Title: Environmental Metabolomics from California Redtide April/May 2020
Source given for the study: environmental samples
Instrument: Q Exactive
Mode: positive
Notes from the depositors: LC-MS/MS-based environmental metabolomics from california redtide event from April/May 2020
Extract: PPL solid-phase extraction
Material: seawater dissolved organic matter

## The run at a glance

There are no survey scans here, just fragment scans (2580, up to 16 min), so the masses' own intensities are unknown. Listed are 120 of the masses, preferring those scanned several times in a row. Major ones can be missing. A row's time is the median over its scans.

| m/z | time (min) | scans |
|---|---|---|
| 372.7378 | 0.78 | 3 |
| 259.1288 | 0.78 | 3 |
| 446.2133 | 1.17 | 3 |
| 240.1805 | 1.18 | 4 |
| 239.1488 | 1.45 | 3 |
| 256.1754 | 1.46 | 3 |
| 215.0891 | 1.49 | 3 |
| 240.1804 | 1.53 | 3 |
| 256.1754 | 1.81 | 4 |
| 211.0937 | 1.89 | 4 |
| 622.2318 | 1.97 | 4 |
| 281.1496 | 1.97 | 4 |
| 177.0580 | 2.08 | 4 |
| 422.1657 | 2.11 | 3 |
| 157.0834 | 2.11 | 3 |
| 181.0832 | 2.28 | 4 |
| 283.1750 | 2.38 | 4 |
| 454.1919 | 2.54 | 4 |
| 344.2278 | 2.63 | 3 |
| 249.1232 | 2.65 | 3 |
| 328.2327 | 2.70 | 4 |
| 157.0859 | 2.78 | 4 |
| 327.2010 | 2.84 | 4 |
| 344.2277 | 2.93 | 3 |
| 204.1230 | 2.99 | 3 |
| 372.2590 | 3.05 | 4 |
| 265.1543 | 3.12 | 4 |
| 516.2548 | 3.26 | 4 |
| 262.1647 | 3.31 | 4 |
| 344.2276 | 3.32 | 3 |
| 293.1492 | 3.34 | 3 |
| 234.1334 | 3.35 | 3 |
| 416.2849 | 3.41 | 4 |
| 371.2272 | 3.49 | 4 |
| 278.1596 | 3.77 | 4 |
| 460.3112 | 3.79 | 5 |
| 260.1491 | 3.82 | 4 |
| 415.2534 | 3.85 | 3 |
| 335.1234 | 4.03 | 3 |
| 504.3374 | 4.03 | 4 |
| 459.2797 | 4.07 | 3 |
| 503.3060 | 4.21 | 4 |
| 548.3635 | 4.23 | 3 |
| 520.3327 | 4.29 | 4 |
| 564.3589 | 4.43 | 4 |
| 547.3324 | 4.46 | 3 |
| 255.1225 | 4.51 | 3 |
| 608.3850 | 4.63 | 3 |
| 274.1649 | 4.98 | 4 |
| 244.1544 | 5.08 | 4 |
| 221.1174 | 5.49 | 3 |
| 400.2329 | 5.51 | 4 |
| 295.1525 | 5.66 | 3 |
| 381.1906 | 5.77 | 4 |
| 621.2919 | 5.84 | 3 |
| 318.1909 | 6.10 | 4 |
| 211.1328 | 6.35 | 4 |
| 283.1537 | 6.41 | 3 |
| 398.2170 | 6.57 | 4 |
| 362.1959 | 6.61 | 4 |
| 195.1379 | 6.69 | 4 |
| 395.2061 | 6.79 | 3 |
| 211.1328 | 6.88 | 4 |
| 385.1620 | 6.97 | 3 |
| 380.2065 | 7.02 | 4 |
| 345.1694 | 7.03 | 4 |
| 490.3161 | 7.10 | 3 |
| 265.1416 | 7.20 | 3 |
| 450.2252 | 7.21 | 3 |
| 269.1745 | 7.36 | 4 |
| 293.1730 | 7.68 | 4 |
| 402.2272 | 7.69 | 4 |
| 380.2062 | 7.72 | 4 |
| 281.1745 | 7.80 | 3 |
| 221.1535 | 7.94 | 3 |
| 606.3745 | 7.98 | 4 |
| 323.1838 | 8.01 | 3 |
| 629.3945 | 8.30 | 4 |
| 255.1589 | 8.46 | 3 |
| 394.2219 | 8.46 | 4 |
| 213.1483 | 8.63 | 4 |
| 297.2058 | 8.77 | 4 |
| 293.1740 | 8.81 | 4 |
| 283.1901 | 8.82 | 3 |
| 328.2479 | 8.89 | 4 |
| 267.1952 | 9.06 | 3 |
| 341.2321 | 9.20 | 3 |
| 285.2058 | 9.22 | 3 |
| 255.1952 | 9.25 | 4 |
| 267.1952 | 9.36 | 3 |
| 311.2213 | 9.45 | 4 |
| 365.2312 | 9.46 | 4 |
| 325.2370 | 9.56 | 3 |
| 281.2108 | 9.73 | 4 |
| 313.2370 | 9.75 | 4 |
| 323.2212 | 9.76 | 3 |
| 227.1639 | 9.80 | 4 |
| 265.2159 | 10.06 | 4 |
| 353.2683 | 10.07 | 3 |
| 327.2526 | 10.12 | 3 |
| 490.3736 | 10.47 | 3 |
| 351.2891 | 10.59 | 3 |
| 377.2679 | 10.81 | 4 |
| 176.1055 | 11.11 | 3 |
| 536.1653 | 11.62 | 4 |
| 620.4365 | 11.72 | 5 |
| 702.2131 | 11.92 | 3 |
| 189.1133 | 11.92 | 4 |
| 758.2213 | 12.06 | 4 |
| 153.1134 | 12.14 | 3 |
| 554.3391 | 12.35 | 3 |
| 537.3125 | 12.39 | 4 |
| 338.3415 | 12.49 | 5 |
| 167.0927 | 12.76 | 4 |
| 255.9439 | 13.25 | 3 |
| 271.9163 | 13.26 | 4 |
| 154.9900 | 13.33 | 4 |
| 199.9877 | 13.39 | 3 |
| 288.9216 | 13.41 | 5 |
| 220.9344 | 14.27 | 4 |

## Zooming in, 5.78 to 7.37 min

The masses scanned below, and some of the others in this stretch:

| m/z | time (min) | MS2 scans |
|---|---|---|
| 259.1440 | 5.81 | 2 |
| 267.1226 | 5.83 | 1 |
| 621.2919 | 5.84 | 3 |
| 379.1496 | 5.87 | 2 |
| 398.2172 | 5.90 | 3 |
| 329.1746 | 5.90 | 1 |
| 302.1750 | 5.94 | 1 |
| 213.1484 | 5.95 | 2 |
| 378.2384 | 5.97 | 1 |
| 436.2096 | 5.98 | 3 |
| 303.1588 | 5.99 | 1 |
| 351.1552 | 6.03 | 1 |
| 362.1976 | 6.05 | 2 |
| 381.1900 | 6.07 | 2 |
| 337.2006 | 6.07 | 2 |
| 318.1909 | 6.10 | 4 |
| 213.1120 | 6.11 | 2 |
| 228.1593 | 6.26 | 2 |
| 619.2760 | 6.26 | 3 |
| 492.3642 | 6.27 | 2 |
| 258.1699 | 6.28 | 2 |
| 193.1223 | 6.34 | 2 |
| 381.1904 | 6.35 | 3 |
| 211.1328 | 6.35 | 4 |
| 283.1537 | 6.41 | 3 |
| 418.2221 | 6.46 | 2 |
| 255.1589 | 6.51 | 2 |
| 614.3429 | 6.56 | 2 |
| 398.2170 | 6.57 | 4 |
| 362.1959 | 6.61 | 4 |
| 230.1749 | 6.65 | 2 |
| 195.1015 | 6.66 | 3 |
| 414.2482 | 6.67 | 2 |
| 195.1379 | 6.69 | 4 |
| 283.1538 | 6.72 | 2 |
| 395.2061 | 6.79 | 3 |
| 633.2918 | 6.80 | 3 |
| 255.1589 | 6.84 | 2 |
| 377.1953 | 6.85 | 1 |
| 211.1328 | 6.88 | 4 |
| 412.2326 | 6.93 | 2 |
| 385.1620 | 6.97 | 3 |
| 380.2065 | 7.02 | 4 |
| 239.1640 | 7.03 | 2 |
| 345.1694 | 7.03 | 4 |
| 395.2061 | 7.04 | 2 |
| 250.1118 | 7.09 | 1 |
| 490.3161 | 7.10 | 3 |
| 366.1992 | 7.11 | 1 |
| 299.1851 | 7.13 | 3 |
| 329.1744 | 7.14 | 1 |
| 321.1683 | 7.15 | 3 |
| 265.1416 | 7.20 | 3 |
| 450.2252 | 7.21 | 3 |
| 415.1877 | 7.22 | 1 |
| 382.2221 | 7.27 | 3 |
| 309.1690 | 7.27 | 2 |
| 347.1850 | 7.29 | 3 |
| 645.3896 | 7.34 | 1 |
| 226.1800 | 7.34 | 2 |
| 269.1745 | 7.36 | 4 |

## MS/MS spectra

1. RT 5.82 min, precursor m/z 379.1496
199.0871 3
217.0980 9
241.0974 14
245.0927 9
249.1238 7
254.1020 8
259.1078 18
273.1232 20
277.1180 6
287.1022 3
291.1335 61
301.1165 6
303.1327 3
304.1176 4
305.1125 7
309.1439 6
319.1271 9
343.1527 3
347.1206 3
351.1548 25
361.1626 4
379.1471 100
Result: Neutral losses: CO to 351.1548, C6H10O5 to 217.0980.

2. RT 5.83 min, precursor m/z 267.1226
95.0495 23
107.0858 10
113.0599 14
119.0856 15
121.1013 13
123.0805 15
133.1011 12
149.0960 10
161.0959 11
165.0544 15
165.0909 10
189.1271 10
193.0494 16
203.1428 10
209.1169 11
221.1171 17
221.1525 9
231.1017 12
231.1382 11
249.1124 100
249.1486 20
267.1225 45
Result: Composition C14H19O5+; not identified further.
Fragment ions: m/z 95.0495 C6H7O+ | m/z 107.0858 C8H11+ | m/z 113.0599 C6H9O2+ | m/z 119.0856 C9H11+ | m/z 149.0960 C10H13O+ | m/z 161.0959 C11H13O+ | m/z 165.0544 C9H9O3+ | m/z 165.0909 C10H13O2+ | m/z 189.1271 C13H17O+ (loss of CH2O4) | m/z 193.0494 C10H9O4+ (loss of C4H10O) | m/z 209.1169 C12H17O3+ (loss of C2H2O2) | m/z 221.1171 C13H17O3+ (loss of CH2O2) | m/z 231.1017 C14H15O3+ (loss of 2 H2O) | m/z 249.1124 C14H17O4+ (loss of H2O) | m/z 267.1225 C14H19O5+ precursor

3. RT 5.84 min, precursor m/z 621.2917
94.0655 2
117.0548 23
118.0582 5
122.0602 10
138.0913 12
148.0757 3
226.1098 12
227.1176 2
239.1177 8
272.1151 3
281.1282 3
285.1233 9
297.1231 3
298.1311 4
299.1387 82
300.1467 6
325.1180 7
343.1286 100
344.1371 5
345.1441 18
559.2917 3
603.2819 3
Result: Ion C33H41N4O8+, likely [M+H]+ of C33H40N4O8; structure open. Class: Tetrapyrroles and derivatives.
Chance of each structure for C33H40N4O8 [M+H]+: C=CC1=C(C)C(=O)NC1(O)Cc1[nH]c(Cc2[nH]c3c(c2C)C(=O)CC3=C2NC(C(=O)O)C(C)C2CCC(=O)O)c(CC)c1CO: 0.16 | C=CC1=C(C)C(=O)NC1(O)Cc1[nH]c(Cc2[nH]c3c(c2C)C(=O)CC3=C2NC(CC(=O)O)C(C)C2CC(=O)O)c(CC)c1CO: 0.04 | other: 0.80
Fragment ions: m/z 117.0548 C5H9O3+ | m/z 122.0602 C7H8NO+ | m/z 138.0913 C8H12NO+ | m/z 226.1098 C14H14N2O+• | m/z 239.1177 C15H15N2O+ | m/z 285.1233 C16H17N2O3+ | m/z 343.1286 C18H19N2O5+

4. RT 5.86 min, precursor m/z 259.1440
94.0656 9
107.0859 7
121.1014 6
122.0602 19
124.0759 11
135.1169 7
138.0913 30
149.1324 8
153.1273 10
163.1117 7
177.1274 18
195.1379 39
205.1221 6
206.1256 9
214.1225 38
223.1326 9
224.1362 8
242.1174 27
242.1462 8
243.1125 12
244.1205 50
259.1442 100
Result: Ion C15H19N2O2+, likely [M+H]+ of C15H18N2O2; structure open.
Fragment ions: m/z 94.0656 C6H8N+ | m/z 107.0859 C8H11+ | m/z 122.0602 C7H8NO+ | m/z 124.0759 C7H10NO+ | m/z 138.0913 C8H12NO+ | m/z 149.1324 C11H17+ | m/z 163.1117 C11H15O+ (loss of C4H4N2O) | m/z 177.1274 C12H17O+ (loss of C3H2N2O) | m/z 205.1221 C13H17O2+ (loss of C2H2N2) | m/z 214.1225 C14H16NO+ (loss of CH3NO) | m/z 242.1174 C15H16NO2+ (loss of NH3) | m/z 243.1125 C14H15N2O2+ (loss of CH4) | m/z 244.1205 C14H16N2O2+• | m/z 259.1442 C15H19N2O2+ precursor

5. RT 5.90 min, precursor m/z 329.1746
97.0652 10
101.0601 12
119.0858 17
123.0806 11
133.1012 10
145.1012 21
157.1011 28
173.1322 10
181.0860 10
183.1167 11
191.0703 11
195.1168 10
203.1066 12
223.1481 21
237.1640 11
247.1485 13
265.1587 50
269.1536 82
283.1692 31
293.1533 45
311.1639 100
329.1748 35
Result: Composition C20H25O4+; not identified further.
Chance of each structure for C20H24O4 [M+H]+: Crocetin, CC(C=CC=C(C)C(=O)O)=CC=CC=C(C)C=CC=C(C)C(=O)O: 0.14 | other: 0.86
Fragment ions: m/z 97.0652 C6H9O+ | m/z 101.0601 C5H9O2+ | m/z 119.0858 C9H11+ | m/z 157.1011 C12H13+ | m/z 173.1322 C13H17+ | m/z 181.0860 C10H13O3+ | m/z 183.1167 C14H15+ | m/z 191.0703 C11H11O3+ | m/z 195.1168 C15H15+ | m/z 203.1066 C13H15O2+ | m/z 223.1481 C17H19+ | m/z 237.1640 C18H21+ (loss of C2H4O4) | m/z 247.1485 C19H19+ | m/z 265.1587 C19H21O+ (loss of CH2O2 + H2O) | m/z 269.1536 C18H21O2+ (loss of C2H4O2) | m/z 283.1692 C19H23O2+ (loss of CH2O2) | m/z 329.1748 C20H25O4+ precursor

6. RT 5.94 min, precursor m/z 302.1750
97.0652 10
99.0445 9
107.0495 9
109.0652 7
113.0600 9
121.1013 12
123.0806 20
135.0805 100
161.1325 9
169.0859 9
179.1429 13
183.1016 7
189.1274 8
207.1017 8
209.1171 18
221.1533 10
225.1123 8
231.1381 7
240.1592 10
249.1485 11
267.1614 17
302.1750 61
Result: Ion C18H24NO3+, likely [M+NH4]+ of C18H20O3; structure open. Class: Benzene and substituted derivatives.
Fragment ions: m/z 97.0652 C6H9O+ | m/z 99.0445 C5H7O2+ | m/z 107.0495 C7H7O+ | m/z 109.0652 C7H9O+ | m/z 113.0600 C6H9O2+ | m/z 161.1325 C12H17+ | m/z 169.0859 C9H13O3+ | m/z 179.1429 C12H19O+ | m/z 183.1016 C10H15O3+ | m/z 189.1274 C13H17O+ | m/z 207.1017 C12H15O3+ (loss of C6H9N) | m/z 209.1171 C12H17O3+ (loss of C6H7N) | m/z 221.1533 C14H21O2+ (loss of C4H3NO) | m/z 231.1381 C15H19O2+ (loss of C3H5NO) | m/z 249.1485 C15H21O3+ (loss of C3H3N) | m/z 302.1750 C18H24NO3+ precursor

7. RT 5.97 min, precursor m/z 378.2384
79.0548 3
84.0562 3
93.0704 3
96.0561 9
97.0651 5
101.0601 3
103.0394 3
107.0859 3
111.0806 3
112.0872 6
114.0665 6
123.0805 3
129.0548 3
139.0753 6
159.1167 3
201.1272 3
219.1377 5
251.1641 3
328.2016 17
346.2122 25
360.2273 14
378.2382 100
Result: Ion formula probably C20H32N3O4+.
Fragment ions: m/z 79.0548 C6H7+ | m/z 84.0562 C3H6N3+ | m/z 93.0704 C7H9+ | m/z 96.0561 C4H6N3+ | m/z 97.0651 C6H9O+ | m/z 101.0601 C5H9O2+ | m/z 103.0394 C4H7O3+ | m/z 107.0859 C8H11+ | m/z 111.0806 C7H11O+ | m/z 112.0872 C5H10N3+ | m/z 114.0665 C4H8N3O+ | m/z 129.0548 C6H9O3+ | m/z 139.0753 C8H11O2+ | m/z 159.1167 C12H15+ | m/z 201.1272 C14H17O+ | m/z 219.1377 C14H19O2+ | m/z 251.1641 C15H23O3+ | m/z 378.2382 C20H32N3O4+ precursor

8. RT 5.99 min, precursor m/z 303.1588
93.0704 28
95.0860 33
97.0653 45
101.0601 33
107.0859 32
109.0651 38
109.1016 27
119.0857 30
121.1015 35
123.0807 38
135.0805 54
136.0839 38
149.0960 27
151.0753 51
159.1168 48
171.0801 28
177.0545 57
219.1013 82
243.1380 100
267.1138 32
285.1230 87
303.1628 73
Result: Neutral losses: C2H4O2 to 243.1380. Small ions: 159.1168 C12H15+, 149.0960 C10H13O+, 119.0857 C9H11+, 109.1016 C8H13+, 109.0651 C7H9O+, 107.0859 C8H11+, 101.0601 C5H9O2+, 97.0653 C6H9O+, 95.0860 C7H11+, 93.0704 C7H9+.

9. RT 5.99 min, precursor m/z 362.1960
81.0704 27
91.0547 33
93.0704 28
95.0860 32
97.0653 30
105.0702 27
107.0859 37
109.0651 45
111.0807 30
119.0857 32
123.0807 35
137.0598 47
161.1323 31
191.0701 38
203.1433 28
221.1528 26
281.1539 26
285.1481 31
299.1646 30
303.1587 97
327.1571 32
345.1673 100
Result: Composition C20H28NO5+; not identified further.
Fragment ions: m/z 81.0704 C6H9+ | m/z 91.0547 C7H7+ | m/z 93.0704 C7H9+ | m/z 95.0860 C7H11+ | m/z 97.0653 C6H9O+ | m/z 105.0702 C8H9+ | m/z 107.0859 C8H11+ | m/z 109.0651 C7H9O+ | m/z 111.0807 C7H11O+ | m/z 119.0857 C9H11+ | m/z 137.0598 C8H9O2+ | m/z 161.1323 C12H17+ | m/z 191.0701 C11H11O3+ | m/z 203.1433 C14H19O+ | m/z 281.1539 C19H21O2+ | m/z 299.1646 C19H23O3+ (loss of CH5NO2)

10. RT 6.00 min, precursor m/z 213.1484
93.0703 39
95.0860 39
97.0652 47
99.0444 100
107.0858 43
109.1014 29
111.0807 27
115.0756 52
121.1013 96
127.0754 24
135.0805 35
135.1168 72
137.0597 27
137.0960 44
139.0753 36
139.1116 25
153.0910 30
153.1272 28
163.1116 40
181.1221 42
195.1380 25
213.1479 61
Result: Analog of 5-Dodecanolide (CCCCCCCC1CCCC(=O)O1); mass difference +13.9793, +O -H2. (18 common, 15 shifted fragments) Ion C12H21O3+, neutral C12H20O3. The link is tentative.
Fragment ions: m/z 93.0703 C7H9+ | m/z 95.0860 C7H11+ | m/z 97.0652 C6H9O+ | m/z 99.0444 C5H7O2+ | m/z 107.0858 C8H11+ | m/z 109.1014 C8H13+ | m/z 111.0807 C7H11O+ | m/z 115.0756 C6H11O2+ (loss of C6H10O) | m/z 139.0753 C8H11O2+ (loss of C4H10O) | m/z 139.1116 C9H15O+ (loss of C3H6O2) | m/z 153.0910 C9H13O2+ (loss of C3H8O) | m/z 153.1272 C10H17O+ (loss of C2H4O2) | m/z 163.1116 C11H15O+ | m/z 181.1221 C11H17O2+ (loss of CH4O) | m/z 195.1380 C12H19O2+ (loss of H2O) | m/z 213.1479 C12H21O3+ precursor

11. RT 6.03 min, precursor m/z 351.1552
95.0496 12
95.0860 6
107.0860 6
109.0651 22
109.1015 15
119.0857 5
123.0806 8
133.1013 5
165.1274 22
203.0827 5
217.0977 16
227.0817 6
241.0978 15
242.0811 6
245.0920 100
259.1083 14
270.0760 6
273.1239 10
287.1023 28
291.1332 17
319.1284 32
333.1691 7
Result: Composition C17H23N2O6+; not identified further. A better scan would help confirm this.
Fragment ions: m/z 95.0496 C6H7O+ | m/z 95.0860 C7H11+ | m/z 107.0860 C8H11+ | m/z 109.0651 C7H9O+ | m/z 109.1015 C8H13+ | m/z 119.0857 C9H11+ | m/z 165.1274 C11H17O+ | m/z 203.0827 C11H11N2O2+ | m/z 217.0977 C12H13N2O2+ | m/z 241.0978 C14H13N2O2+ | m/z 242.0811 C14H12NO3+ | m/z 245.0920 C13H13N2O3+ | m/z 259.1083 C14H15N2O3+ (loss of C3H8O3) | m/z 270.0760 C15H12NO4+ | m/z 273.1239 C15H17N2O3+ (loss of C2H6O3)

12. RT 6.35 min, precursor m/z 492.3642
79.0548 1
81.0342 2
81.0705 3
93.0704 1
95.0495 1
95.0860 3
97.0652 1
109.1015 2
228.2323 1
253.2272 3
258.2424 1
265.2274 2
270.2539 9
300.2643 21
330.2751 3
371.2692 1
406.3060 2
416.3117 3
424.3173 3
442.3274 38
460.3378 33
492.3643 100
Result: Small ions: 109.1015 C8H13+, 95.0860 C7H11+, 81.0705 C6H9+. Candidate ion formulas, none certain: C24H50N3O7+, score 0.08.

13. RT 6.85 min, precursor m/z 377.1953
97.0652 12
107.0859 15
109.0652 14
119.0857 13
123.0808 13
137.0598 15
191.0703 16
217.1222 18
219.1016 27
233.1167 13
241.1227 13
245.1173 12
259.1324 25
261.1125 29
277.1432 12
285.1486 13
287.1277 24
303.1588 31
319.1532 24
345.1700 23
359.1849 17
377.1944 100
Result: Neutral losses: H2O to 359.1849, CH4O to 345.1700. Candidate ion formulas, none certain: C21H29O6+, score 0.89. Assuming C21H29O6+: assigned product ions: 345.1700 C20H25O5+, 303.1588 C18H23O4+, 287.1277 C17H19O4+, 285.1486 C18H21O3+, 277.1432 C16H21O4+, 261.1125 C15H17O4+, 245.1173 C15H17O3+, 241.1227 C16H17O2+, 219.1016 C13H15O3+, 217.1222 C14H17O2+, 191.0703 C11H11O3+, 137.0598 C8H9O2+, 119.0857 C9H11+, 109.0652 C7H9O+, 107.0859 C8H11+, 97.0652 C6H9O+.

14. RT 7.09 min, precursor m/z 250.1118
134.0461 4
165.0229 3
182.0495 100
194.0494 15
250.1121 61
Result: [M+H]+ of C11H15N5S; best candidate, uncertain: N-(3-methylbut-2-enyl)-2-methylsulfanyl-7H-purin-6-amine, CSc1nc(NCC=C(C)C)c2[nH]cnc2n1.
Chance of each structure for C11H15N5S [M+H]+: N-(3-methylbut-2-enyl)-2-methylsulfanyl-7H-purin-6-amine, CSc1nc(NCC=C(C)C)c2[nH]cnc2n1: 0.61 | other: 0.39
Fragment ions: m/z 134.0461 C5H4N5+ | m/z 182.0495 C6H8N5S+ (loss of C5H8) | m/z 194.0494 C7H8N5S+ (loss of C4H8) | m/z 250.1121 C11H16N5S+ precursor

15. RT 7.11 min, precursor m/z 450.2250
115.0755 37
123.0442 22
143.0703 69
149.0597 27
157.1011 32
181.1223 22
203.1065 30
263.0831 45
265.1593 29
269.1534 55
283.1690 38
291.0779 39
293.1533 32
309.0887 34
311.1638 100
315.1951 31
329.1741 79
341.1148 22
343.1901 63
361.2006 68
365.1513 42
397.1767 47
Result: Reads as calcium adduct ion (CaC18H38N2O8+).

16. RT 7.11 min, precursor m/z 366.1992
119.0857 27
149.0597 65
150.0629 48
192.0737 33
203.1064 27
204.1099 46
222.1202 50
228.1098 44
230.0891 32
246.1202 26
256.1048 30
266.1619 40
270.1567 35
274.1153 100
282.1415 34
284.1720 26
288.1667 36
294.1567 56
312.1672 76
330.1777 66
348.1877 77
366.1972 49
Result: Small ions: 119.0857 C9H11+.

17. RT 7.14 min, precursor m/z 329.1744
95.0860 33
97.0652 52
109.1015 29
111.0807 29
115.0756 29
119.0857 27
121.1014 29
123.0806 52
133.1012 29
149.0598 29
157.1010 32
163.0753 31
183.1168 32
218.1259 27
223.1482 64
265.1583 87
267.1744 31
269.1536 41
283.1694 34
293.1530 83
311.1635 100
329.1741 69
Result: Composition C20H25O4+; not identified further.
Fragment ions: m/z 95.0860 C7H11+ | m/z 97.0652 C6H9O+ | m/z 109.1015 C8H13+ | m/z 111.0807 C7H11O+ | m/z 115.0756 C6H11O2+ | m/z 119.0857 C9H11+ | m/z 149.0598 C9H9O2+ | m/z 157.1010 C12H13+ | m/z 163.0753 C10H11O2+ | m/z 183.1168 C14H15+ | m/z 223.1482 C17H19+ | m/z 267.1744 C19H23O+ (loss of CH2O3) | m/z 269.1536 C18H21O2+ (loss of C2H4O2) | m/z 283.1694 C19H23O2+ (loss of CH2O2) | m/z 329.1741 C20H25O4+ precursor

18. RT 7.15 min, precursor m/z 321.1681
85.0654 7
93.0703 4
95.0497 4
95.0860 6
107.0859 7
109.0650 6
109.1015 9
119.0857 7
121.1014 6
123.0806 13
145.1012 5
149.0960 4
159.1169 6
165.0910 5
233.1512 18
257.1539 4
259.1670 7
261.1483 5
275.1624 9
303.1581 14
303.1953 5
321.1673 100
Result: Ion formula probably C16H26NaO5+.
Fragment ions: m/z 85.0654 C5H9O+ | m/z 93.0703 C7H9+ | m/z 95.0497 C6H7O+ | m/z 95.0860 C7H11+ | m/z 107.0859 C8H11+ | m/z 109.0650 C7H9O+ | m/z 109.1015 C8H13+ | m/z 119.0857 C9H11+ | m/z 149.0960 C10H13O+ | m/z 159.1169 C12H15+ | m/z 165.0910 C10H13O2+ | m/z 233.1512 C13H22NaO2+ (loss of C3H4O3) | m/z 259.1670 C15H24NaO2+ (loss of CH2O3) | m/z 261.1483 C16H21O3+ | m/z 275.1624 C15H24NaO3+ (loss of CH2O2) | m/z 303.1581 C16H24NaO4+ (loss of H2O) | m/z 321.1673 C16H26NaO5+ precursor

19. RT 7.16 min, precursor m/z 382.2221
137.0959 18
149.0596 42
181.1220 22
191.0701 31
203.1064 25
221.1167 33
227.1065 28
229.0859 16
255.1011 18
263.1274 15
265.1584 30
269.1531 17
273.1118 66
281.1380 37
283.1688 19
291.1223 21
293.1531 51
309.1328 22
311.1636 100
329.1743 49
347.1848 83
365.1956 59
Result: Ion C20H32NO6+, likely [M+NH4]+ of C20H28O6; structure open.

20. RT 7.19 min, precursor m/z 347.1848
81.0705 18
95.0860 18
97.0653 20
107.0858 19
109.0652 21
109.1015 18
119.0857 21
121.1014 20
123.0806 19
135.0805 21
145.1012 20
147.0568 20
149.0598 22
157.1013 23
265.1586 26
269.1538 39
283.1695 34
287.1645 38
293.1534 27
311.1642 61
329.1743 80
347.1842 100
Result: Composition C20H27O5+; not identified further.
Fragment ions: m/z 81.0705 C6H9+ | m/z 95.0860 C7H11+ | m/z 97.0653 C6H9O+ | m/z 107.0858 C8H11+ | m/z 109.0652 C7H9O+ | m/z 109.1015 C8H13+ | m/z 119.0857 C9H11+ | m/z 149.0598 C9H9O2+ | m/z 157.1013 C12H13+ | m/z 265.1586 C19H21O+ | m/z 269.1538 C18H21O2+ (loss of C2H6O3) | m/z 283.1695 C19H23O2+ (loss of CH2O2 + H2O) | m/z 287.1645 C18H23O3+ (loss of C2H4O2) | m/z 293.1534 C20H21O2+ (loss of 3 H2O) | m/z 311.1642 C20H23O3+ (loss of 2 H2O) | m/z 347.1842 C20H27O5+ precursor

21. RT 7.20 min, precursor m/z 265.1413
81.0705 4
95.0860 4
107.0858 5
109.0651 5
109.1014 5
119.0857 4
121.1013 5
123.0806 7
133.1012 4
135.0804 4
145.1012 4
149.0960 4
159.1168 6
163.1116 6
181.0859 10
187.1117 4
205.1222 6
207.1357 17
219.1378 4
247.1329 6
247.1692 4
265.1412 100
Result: Ion C13H22NaO4+, likely [M+Na]+ of C13H22O4; structure open. This ion alone may not settle the call.
Fragment ions: m/z 81.0705 C6H9+ | m/z 95.0860 C7H11+ | m/z 107.0858 C8H11+ | m/z 109.0651 C7H9O+ | m/z 109.1014 C8H13+ | m/z 119.0857 C9H11+ | m/z 149.0960 C10H13O+ | m/z 159.1168 C12H15+ | m/z 163.1116 C11H15O+ | m/z 181.0859 C10H13O3+ | m/z 187.1117 C13H15O+ | m/z 205.1222 C13H17O2+ | m/z 207.1357 C11H20NaO2+ (loss of C2H2O2) | m/z 265.1412 C13H22NaO4+ precursor

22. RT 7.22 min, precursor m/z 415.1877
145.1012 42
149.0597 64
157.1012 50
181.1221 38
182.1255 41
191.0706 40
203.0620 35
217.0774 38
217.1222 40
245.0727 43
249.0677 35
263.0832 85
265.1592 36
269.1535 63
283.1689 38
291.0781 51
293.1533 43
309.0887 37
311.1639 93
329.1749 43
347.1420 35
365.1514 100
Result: Reads as calcium adduct ion (CaC18H33NO7+).

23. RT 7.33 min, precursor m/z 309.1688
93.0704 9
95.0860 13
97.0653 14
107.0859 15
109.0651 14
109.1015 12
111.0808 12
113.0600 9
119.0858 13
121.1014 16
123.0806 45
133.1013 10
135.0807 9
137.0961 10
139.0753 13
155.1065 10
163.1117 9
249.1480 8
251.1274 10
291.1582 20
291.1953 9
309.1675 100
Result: Neutral losses: H2O to 291.1582, C2H4O2 to 249.1480, C6H10O4 to 163.1117. Small ions: 163.1117 C11H15O+, 119.0858 C9H11+, 113.0600 C6H9O2+, 111.0808 C7H11O+, 109.1015 C8H13+, 109.0651 C7H9O+, 107.0859 C8H11+, 97.0653 C6H9O+, 95.0860 C7H11+, 93.0704 C7H9+.

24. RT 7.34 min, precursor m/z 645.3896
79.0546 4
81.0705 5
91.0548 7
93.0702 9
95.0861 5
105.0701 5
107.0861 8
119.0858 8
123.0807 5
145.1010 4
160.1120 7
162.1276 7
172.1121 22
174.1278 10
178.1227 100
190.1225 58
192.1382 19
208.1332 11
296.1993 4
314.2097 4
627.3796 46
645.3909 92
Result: Neutral losses: H2O to 627.3796. Candidate ion formulas, none certain: C39H53N2O6+, score 0.80. The first would be C39H52N2O6 as [M+H]+. Assuming C39H53N2O6+: peaks explained: 627.3796 C39H51N2O5+, 208.1332 C12H18NO2+, 192.1382 C12H18NO+, 190.1225 C12H16NO+, 178.1227 C11H16NO+, 174.1278 C12H16N+, 172.1121 C12H14N+, 162.1276 C11H16N+, 160.1120 C11H14N+, 119.0858 C9H11+, 107.0861 C8H11+, 105.0701 C8H9+, 95.0861 C7H11+, 93.0702 C7H9+, 91.0548 C7H7+, 81.0705 C6H9+, 79.0546 C6H7+.

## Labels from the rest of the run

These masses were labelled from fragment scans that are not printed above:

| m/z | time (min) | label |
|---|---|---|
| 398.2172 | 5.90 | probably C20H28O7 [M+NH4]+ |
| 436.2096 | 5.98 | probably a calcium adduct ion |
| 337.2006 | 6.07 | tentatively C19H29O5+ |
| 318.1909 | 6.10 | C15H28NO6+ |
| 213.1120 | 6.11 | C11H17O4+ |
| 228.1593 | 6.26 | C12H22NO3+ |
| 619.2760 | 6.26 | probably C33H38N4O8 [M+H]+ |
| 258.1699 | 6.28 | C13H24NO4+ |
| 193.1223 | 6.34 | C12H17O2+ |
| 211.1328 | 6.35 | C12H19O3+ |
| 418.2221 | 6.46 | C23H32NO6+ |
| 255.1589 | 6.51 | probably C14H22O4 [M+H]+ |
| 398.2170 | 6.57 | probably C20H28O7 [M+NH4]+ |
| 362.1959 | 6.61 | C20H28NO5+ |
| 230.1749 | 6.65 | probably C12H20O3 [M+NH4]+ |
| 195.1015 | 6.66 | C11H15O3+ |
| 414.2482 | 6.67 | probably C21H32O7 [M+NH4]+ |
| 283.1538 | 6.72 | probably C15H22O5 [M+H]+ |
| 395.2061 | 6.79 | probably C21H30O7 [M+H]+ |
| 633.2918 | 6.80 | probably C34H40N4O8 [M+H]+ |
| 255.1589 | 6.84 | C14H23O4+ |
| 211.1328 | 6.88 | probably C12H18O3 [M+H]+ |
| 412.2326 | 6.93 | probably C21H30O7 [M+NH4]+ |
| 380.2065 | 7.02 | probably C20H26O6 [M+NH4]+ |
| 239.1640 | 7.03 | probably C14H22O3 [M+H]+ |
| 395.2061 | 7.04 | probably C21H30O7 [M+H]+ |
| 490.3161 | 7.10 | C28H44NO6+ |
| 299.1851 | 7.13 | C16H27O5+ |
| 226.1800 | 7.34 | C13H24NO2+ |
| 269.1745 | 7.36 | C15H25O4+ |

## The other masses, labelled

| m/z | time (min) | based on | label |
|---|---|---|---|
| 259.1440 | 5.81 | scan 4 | probably C15H18N2O2 [M+H]+ |
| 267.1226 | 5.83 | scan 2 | C14H19O5+ |
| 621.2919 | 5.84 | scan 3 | probably C33H40N4O8 [M+H]+ |
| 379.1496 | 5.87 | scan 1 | unknown |
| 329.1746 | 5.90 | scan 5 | C20H25O4+ |
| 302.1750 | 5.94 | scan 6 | probably C18H20O3 [M+NH4]+ |
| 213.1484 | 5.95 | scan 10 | C12H21O3+ |
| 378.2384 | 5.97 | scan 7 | tentatively C20H32N3O4+ |
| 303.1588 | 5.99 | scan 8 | unknown |
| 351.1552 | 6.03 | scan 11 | probably C17H23N2O6+ |
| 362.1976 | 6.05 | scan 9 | C20H28NO5+ |
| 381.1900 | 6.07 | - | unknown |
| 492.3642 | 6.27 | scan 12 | unknown |
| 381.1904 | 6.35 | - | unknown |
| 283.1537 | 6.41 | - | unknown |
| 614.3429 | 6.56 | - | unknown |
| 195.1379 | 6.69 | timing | probably [M+H-H2O]+ of the molecule that gives 230.1749 (C12H20O3) |
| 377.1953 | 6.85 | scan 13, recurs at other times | unknown (perhaps background, or a peak's tail) |
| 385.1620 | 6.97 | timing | probably [M+Na]+ of the molecule that gives 380.2065 (C20H26O6) |
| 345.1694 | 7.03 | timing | probably [M+H-H2O]+ of the molecule that gives 380.2065 (C20H26O6) |
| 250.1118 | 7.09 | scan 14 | tentatively N-(3-methylbut-2-enyl)-2-methylsulfanyl-7H-purin-6-amine, C11H15N5S [M+H]+ |
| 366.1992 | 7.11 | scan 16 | unknown |
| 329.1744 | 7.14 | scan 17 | C20H25O4+ |
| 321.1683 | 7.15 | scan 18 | tentatively C16H26NaO5+ |
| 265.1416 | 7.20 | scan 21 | probably C13H22O4 [M+Na]+ |
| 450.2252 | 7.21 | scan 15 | probably a calcium adduct ion |
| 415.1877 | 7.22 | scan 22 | probably a calcium adduct ion |
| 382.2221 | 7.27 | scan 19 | probably C20H28O6 [M+NH4]+ |
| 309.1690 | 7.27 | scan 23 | unknown |
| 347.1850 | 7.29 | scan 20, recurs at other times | C20H27O5+ (perhaps background, or a peak's tail) |
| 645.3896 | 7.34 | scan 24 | unknown |

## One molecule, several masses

- At 6.65 min, 2 masses probably come from one molecule, C12H20O3: 230.1749 [M+NH4]+ and 195.1379 [M+H-H2O]+.
- At 7.02 min, 3 masses probably come from one molecule, C20H26O6: 380.2065 [M+NH4]+, 385.1620 [M+Na]+ and 345.1694 [M+H-H2O]+.